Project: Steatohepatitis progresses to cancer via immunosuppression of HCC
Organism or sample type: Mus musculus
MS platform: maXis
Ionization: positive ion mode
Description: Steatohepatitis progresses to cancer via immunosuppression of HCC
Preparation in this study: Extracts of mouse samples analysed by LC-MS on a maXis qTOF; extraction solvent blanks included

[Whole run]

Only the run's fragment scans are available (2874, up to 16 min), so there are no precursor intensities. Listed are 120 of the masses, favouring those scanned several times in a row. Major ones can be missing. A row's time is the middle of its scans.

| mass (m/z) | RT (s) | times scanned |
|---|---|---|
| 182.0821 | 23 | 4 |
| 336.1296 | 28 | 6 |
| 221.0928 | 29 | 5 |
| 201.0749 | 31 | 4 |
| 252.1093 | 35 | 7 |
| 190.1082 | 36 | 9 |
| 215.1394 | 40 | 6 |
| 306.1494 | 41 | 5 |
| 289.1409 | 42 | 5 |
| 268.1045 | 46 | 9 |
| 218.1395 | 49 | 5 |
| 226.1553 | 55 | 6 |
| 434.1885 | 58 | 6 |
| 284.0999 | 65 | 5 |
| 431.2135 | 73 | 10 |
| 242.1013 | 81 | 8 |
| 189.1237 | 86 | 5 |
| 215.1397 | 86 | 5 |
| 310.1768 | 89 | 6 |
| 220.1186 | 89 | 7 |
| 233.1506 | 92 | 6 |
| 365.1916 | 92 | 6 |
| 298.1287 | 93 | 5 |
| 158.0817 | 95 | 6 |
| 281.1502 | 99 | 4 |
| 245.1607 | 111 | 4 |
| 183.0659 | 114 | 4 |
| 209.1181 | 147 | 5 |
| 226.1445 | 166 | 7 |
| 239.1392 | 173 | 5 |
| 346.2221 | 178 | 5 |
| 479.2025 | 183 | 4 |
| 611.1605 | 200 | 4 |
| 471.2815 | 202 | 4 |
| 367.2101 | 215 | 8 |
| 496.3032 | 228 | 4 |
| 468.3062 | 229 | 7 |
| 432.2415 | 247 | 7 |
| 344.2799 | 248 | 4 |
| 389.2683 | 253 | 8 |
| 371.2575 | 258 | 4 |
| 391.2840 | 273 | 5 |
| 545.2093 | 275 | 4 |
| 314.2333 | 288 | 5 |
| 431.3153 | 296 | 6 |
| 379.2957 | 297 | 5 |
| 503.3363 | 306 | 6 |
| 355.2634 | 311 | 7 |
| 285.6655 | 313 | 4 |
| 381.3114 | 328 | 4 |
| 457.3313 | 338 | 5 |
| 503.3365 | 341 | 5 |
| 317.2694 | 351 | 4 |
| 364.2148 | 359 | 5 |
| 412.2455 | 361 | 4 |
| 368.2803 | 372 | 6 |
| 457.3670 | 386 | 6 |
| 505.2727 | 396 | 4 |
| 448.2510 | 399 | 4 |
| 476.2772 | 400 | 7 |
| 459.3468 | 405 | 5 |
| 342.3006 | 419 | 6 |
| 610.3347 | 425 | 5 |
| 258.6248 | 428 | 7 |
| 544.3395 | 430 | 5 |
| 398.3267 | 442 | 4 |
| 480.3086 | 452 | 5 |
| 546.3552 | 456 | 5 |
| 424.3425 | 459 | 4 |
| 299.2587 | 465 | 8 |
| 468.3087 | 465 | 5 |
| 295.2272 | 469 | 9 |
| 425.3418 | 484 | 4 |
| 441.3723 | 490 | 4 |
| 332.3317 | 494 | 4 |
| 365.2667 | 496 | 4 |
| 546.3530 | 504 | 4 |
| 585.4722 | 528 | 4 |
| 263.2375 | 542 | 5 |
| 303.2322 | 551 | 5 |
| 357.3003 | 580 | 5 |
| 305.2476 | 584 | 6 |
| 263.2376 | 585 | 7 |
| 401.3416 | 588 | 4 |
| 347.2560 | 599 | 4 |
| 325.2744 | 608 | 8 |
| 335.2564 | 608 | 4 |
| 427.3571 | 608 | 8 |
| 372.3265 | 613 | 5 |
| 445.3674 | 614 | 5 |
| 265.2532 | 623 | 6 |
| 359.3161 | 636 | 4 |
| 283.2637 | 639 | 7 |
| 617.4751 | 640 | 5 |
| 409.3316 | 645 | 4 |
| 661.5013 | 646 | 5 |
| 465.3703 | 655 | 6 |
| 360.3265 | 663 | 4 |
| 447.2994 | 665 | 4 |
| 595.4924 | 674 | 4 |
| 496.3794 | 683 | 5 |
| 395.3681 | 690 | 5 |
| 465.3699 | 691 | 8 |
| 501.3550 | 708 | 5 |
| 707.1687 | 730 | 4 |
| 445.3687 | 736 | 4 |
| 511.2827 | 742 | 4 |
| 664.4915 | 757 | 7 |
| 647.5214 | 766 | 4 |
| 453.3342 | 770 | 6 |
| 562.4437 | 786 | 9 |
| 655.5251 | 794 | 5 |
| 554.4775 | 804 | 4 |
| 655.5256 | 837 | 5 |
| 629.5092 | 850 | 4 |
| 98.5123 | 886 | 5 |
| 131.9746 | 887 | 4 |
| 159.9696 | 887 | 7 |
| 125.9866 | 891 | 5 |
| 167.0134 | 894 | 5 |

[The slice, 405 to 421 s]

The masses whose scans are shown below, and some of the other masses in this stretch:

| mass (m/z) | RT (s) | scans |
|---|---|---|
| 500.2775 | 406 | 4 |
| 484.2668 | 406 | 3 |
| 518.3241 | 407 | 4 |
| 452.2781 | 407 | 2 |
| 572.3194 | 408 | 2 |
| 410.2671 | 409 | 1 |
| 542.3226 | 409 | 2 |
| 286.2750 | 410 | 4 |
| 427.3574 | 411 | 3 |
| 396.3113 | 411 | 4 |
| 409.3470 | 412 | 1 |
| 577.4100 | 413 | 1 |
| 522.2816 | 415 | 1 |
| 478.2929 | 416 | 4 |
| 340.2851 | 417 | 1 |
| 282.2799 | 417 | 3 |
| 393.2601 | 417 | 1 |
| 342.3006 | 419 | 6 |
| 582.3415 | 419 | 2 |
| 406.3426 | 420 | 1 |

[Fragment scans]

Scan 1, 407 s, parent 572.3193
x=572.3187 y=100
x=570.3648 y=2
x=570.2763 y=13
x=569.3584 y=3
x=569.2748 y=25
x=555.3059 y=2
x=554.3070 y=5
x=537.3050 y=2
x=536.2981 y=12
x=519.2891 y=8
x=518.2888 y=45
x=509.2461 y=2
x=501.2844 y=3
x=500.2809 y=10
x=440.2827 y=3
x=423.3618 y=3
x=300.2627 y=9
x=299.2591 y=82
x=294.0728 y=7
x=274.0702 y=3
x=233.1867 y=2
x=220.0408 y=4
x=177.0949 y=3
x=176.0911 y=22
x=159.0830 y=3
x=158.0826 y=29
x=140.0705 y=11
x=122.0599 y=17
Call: Precursor loses 2 H2O to 536.2981, 3 H2O to 518.2888.

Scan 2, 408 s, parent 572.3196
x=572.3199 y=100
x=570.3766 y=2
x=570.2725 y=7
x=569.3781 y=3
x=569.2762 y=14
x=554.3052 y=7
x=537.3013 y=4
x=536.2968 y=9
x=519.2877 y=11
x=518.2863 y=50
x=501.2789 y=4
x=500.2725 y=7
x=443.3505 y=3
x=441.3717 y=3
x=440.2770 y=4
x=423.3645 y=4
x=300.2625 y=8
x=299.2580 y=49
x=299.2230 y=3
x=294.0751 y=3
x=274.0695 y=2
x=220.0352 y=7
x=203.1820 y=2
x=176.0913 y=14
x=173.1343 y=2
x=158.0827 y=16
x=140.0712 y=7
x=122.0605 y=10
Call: Precursor loses 2 H2O to 536.2968, 3 H2O to 518.2863.

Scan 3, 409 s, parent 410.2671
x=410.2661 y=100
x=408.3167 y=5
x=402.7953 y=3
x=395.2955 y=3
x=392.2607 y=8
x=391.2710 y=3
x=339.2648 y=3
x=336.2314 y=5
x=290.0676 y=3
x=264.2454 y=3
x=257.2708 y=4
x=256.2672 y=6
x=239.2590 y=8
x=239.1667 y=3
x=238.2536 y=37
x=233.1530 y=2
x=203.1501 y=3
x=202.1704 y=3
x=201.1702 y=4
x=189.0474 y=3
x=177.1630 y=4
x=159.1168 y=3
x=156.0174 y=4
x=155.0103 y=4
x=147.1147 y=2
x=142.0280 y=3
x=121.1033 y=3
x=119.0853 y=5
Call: Likely the lipid LPE O-14:1 (C19H40NO6P, [M+H]+). This scan alone may not settle the call.
Peaks:
410.2661 = precursor
339.2648 = C17H40O4P+
336.2314 = C16H35NO4P+
238.2536 = C16H32N+
177.1630 = C13H21+
159.1168 = C12H15+
155.0103 = C3H8O5P+
119.0853 = C9H11+

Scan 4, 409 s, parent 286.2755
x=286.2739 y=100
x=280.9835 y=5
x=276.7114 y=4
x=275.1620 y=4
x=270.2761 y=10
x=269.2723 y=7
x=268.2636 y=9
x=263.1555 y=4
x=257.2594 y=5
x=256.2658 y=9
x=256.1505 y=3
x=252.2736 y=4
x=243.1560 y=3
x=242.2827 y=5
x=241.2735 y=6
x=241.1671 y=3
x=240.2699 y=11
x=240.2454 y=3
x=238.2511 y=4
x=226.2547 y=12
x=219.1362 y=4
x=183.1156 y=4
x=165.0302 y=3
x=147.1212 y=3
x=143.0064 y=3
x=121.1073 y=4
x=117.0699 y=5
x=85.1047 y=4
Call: The ion is C17H36NO2+.

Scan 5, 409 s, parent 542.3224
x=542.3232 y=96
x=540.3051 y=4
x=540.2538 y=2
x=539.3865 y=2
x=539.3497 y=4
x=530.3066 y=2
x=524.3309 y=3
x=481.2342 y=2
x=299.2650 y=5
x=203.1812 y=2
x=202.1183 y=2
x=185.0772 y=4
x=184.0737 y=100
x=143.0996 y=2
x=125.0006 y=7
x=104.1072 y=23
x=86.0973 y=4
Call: Fragments are those of a lysophosphatidylcholine. Mass fits LPC 20:5, C28H48NO7P, as [M+H]+. The chain is known only by its carbons and double bonds.
Peaks:
542.3232 = precursor
184.0737 = C5H15NO4P+
125.0006 = C2H6O4P+
104.1072 = C5H14NO+
86.0973 = C5H12N+

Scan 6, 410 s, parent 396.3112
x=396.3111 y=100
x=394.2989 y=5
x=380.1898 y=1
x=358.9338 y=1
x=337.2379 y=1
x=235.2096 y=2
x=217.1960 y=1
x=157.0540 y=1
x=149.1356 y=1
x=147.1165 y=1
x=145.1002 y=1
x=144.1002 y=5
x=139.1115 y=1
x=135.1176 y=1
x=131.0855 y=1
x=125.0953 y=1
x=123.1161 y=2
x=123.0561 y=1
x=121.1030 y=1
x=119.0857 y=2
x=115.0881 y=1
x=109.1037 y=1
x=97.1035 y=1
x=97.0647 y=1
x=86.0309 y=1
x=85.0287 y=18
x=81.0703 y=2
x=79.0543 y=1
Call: The ion is C23H42NO4+. This scan alone may not settle the call.
Peaks:
396.3111 = precursor
337.2379 = C20H33O4+
217.1960 = C16H25+
147.1165 = C11H15+
139.1115 = C9H15O+
135.1176 = C10H15+
131.0855 = C10H11+
125.0953 = C8H13O+
123.1161 = C9H15+
119.0857 = C9H11+
97.0647 = C6H9O+
85.0287 = C4H5O2+
81.0703 = C6H9+
79.0543 = C6H7+

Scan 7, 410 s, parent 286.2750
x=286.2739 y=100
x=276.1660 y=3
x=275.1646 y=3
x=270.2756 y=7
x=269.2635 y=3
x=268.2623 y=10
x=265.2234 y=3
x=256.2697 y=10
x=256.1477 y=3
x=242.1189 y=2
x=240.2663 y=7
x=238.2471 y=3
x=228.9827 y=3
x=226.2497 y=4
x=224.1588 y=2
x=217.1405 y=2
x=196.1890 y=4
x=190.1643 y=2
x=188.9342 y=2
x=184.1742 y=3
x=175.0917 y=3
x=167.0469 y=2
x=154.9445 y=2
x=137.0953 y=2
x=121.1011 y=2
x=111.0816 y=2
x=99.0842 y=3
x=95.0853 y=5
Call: The ion is C17H36NO2+.

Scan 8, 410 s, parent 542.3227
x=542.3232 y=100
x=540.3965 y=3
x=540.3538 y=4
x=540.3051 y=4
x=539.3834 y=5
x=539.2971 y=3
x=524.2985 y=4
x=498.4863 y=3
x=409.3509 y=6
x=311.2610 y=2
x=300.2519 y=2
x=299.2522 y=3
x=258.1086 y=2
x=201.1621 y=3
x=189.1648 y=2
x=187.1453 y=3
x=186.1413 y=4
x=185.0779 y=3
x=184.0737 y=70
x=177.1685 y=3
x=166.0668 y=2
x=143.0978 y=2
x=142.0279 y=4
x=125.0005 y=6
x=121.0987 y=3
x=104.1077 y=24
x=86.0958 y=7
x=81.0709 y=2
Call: [M+H]+ of LPC 20:5, C28H48NO7P (rule-based lipid annotation).
Peaks:
542.3232 = precursor
184.0737 = C5H15NO4P+
125.0005 = C2H6O4P+
104.1077 = C5H14NO+
86.0958 = C5H12N+

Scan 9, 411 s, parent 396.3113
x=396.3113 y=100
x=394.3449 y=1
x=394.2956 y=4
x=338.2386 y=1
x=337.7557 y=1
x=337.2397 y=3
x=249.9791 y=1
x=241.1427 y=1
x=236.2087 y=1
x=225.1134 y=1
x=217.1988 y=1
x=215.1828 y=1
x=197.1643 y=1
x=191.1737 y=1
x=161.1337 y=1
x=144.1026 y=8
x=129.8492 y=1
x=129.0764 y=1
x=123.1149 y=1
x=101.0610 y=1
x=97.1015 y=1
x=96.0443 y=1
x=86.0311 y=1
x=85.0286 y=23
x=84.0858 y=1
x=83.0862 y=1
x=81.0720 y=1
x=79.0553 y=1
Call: acylcarnitine; CAR 16:2; C23H41NO4; [M+H]+. Double-bond position and branching are not determined.
Peaks:
396.3113 = precursor
337.2397 = C20H33O4+
161.1337 = C12H17+
144.1026 = C7H14NO2+
97.1015 = C7H13+
85.0286 = C4H5O2+

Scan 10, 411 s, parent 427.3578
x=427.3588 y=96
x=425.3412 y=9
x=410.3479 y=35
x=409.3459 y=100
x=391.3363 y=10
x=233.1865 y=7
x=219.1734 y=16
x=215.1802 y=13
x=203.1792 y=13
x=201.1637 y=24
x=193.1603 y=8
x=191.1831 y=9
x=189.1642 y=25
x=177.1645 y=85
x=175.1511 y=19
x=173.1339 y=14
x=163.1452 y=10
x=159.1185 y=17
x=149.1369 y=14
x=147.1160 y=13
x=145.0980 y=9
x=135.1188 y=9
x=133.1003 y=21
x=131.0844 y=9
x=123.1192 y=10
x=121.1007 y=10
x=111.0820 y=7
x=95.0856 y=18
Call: The ion is C29H47O2+.
Peaks:
427.3588 = precursor
409.3459 = C29H45O+
391.3363 = C29H43+
219.1734 = C15H23O+
215.1802 = C16H23+
203.1792 = C15H23+
201.1637 = C15H21+
193.1603 = C13H21O+
189.1642 = C14H21+
177.1645 = C13H21+
173.1339 = C13H17+
121.1007 = C9H13+
95.0856 = C7H11+

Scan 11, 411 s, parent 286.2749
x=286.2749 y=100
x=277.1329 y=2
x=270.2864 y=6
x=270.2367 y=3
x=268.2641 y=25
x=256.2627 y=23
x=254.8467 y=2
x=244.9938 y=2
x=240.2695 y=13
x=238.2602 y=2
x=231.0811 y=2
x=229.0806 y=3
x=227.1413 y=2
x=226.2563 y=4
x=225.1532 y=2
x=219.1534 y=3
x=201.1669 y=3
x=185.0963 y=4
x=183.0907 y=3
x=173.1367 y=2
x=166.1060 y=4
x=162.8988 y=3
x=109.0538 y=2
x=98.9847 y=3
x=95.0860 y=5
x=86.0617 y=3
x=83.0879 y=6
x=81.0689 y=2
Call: Ion C17H36NO2+, likely [M+H]+ of C17H35NO2; structure open.
Peaks:
286.2749 = precursor
268.2641 = C17H34NO+
256.2627 = C16H34NO+
240.2695 = C16H34N+
95.0860 = C7H11+

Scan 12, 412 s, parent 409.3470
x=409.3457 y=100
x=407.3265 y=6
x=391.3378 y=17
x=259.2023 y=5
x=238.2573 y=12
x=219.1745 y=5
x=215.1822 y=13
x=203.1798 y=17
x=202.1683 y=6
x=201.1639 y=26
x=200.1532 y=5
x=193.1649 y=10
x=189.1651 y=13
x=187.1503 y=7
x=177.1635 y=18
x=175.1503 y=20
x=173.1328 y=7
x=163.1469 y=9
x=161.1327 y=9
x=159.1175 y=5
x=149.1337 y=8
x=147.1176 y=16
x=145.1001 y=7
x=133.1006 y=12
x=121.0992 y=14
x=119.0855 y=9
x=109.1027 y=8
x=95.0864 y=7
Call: The ion is C29H45O+.
Peaks:
409.3457 = precursor
391.3378 = C29H43+
219.1745 = C15H23O+
203.1798 = C15H23+
201.1639 = C15H21+
189.1651 = C14H21+
177.1635 = C13H21+
173.1328 = C13H17+
161.1327 = C12H17+
159.1175 = C12H15+
149.1337 = C11H17+
147.1176 = C11H15+
133.1006 = C10H13+
119.0855 = C9H11+
95.0864 = C7H11+

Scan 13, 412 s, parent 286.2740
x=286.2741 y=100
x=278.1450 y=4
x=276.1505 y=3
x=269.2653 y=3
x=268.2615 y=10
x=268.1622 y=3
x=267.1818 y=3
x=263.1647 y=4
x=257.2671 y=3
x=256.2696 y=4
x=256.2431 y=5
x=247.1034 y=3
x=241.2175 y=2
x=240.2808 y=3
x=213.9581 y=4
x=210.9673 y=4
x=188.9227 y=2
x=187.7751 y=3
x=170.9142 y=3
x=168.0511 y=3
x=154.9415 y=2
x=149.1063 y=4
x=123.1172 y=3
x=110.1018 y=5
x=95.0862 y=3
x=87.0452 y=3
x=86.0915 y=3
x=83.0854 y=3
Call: The ion is C17H36NO2+.

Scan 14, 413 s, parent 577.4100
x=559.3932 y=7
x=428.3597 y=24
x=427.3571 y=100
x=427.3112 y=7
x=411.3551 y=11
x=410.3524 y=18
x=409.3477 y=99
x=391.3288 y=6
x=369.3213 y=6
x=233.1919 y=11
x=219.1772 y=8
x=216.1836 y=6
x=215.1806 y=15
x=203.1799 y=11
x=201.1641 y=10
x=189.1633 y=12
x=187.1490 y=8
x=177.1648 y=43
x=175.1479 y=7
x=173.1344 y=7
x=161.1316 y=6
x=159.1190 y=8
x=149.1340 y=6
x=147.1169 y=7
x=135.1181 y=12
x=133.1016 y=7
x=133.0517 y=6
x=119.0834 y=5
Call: The ion is C34H57O7+.
Peaks:
427.3571 = C29H47O2+
409.3477 = C29H45O+
233.1919 = C16H25O+
215.1806 = C16H23+
203.1799 = C15H23+
201.1641 = C15H21+
189.1633 = C14H21+
187.1490 = C14H19+
177.1648 = C13H21+
175.1479 = C13H19+
147.1169 = C11H15+
135.1181 = C10H15+
133.1016 = C10H13+

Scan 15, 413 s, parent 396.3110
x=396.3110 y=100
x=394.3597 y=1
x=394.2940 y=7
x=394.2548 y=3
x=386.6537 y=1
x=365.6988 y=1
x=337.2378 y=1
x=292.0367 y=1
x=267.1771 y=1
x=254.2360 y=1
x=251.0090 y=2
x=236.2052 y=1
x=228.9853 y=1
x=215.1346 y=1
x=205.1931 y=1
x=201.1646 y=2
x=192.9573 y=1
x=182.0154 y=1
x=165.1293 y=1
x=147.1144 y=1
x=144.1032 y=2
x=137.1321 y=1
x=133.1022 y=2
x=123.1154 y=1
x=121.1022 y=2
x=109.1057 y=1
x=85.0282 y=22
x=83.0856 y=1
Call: Fragments are those of a acylcarnitine. Mass fits CAR 16:2, C23H41NO4, as [M+H]+.
Peaks:
396.3110 = precursor
337.2378 = C20H33O4+
201.1646 = C15H21+
144.1032 = C7H14NO2+
137.1321 = C10H17+
133.1022 = C10H13+
121.1022 = C9H13+
85.0282 = C4H5O2+
83.0856 = C6H11+

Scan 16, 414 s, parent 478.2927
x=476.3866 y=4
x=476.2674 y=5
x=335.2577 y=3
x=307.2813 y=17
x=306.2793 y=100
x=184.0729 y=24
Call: Tentatively GP-NAE 18:2, CCCCCC=CCC=CCCCCCCCC(=O)NCCOP(=O)(O)OCC(O)CO or a related isomer (C23H44NO7P, [M+H]+).
Peaks:
306.2793 = C20H36NO+
184.0729 = C5H15NO4P+

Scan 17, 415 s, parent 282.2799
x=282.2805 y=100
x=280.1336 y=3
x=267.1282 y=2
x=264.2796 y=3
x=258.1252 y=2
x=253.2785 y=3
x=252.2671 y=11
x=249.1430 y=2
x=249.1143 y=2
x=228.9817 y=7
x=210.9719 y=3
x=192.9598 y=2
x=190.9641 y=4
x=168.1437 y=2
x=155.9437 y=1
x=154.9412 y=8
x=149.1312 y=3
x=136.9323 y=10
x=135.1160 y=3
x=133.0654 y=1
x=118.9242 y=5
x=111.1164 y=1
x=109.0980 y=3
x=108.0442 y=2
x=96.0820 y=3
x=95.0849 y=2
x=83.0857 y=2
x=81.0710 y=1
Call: Ion C18H36NO+, likely [M+H]+ of C18H35NO; structure open.

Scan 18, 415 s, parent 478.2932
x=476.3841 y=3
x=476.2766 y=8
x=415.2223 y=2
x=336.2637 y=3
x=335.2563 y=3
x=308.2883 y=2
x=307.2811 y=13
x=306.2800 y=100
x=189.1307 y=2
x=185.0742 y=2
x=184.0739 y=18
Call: Tentatively GP-NAE 18:2, CCCCCC=CCC=CCCCCCCCC(=O)NCCOP(=O)(O)OCC(O)CO or a related isomer (C23H44NO7P, [M+H]+). Likely class: Glycerophospholipids.
Peaks:
306.2800 = C20H36NO+
184.0739 = C5H15NO4P+

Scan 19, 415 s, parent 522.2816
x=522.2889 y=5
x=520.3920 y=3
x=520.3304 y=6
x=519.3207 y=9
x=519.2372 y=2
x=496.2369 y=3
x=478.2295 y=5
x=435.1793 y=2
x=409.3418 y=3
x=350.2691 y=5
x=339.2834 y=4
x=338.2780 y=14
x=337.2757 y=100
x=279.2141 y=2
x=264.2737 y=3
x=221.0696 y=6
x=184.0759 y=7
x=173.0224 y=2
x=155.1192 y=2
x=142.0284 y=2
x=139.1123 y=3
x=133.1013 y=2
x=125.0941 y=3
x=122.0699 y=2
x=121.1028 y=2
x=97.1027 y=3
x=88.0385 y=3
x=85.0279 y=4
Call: The ion is C24H45NO9P+.
Peaks:
522.2889 = precursor
350.2691 = C21H36NO3+
337.2757 = C21H37O3+
184.0759 = C12H10NO+

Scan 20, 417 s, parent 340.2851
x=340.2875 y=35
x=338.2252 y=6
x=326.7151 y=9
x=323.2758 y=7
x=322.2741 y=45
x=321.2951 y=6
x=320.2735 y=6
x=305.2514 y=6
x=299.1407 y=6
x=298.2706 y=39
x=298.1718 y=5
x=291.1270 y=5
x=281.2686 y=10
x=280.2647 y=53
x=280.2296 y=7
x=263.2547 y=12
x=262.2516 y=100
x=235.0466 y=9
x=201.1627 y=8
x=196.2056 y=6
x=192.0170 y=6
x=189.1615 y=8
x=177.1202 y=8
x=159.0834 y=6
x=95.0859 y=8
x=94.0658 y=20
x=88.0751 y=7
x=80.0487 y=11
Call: Ion C20H38NO3+, likely [M+H]+ of C20H37NO3; structure open.

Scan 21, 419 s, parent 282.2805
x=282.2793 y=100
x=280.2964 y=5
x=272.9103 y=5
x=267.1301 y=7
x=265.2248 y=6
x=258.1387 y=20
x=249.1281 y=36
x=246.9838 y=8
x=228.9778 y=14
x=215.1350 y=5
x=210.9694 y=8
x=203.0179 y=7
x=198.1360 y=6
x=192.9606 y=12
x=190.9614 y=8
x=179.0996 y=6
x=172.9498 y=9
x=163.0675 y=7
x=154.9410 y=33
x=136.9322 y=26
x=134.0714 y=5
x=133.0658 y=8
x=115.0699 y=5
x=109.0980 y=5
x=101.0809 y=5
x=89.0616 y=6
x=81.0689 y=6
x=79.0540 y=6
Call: The ion is C18H36NO+. This scan alone may not settle the call. Some main peaks are unassigned, so the spectrum may be mixed.

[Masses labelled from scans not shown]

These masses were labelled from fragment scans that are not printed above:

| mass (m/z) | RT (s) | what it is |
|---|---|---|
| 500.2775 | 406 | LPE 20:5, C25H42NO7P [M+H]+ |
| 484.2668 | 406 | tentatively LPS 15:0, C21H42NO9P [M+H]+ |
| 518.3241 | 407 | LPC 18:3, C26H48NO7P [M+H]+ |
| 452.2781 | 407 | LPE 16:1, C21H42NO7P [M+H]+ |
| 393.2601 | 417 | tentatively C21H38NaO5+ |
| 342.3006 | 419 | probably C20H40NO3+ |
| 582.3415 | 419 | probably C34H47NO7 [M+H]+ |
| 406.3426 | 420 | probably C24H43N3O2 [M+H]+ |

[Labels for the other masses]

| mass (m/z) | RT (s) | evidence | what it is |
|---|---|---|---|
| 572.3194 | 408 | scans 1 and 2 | unknown |
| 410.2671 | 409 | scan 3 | likely LPE O-14:1, C19H40NO6P [M+H]+ |
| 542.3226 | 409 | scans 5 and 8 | LPC 20:5, C28H48NO7P [M+H]+ |
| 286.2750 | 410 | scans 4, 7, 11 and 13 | probably C17H35NO2 [M+H]+ |
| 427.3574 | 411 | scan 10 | C29H47O2+ |
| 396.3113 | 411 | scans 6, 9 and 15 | CAR 16:2, C23H41NO4 [M+H]+ |
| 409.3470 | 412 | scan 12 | C29H45O+ |
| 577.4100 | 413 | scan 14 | C34H57O7+ |
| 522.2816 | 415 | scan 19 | C24H45NO9P+ |
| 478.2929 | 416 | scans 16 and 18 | tentatively GP-NAE 18:2 or an isomer, C23H44NO7P [M+H]+ |
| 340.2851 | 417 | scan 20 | probably C20H37NO3 [M+H]+ |
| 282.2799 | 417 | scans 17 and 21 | probably C18H35NO [M+H]+ |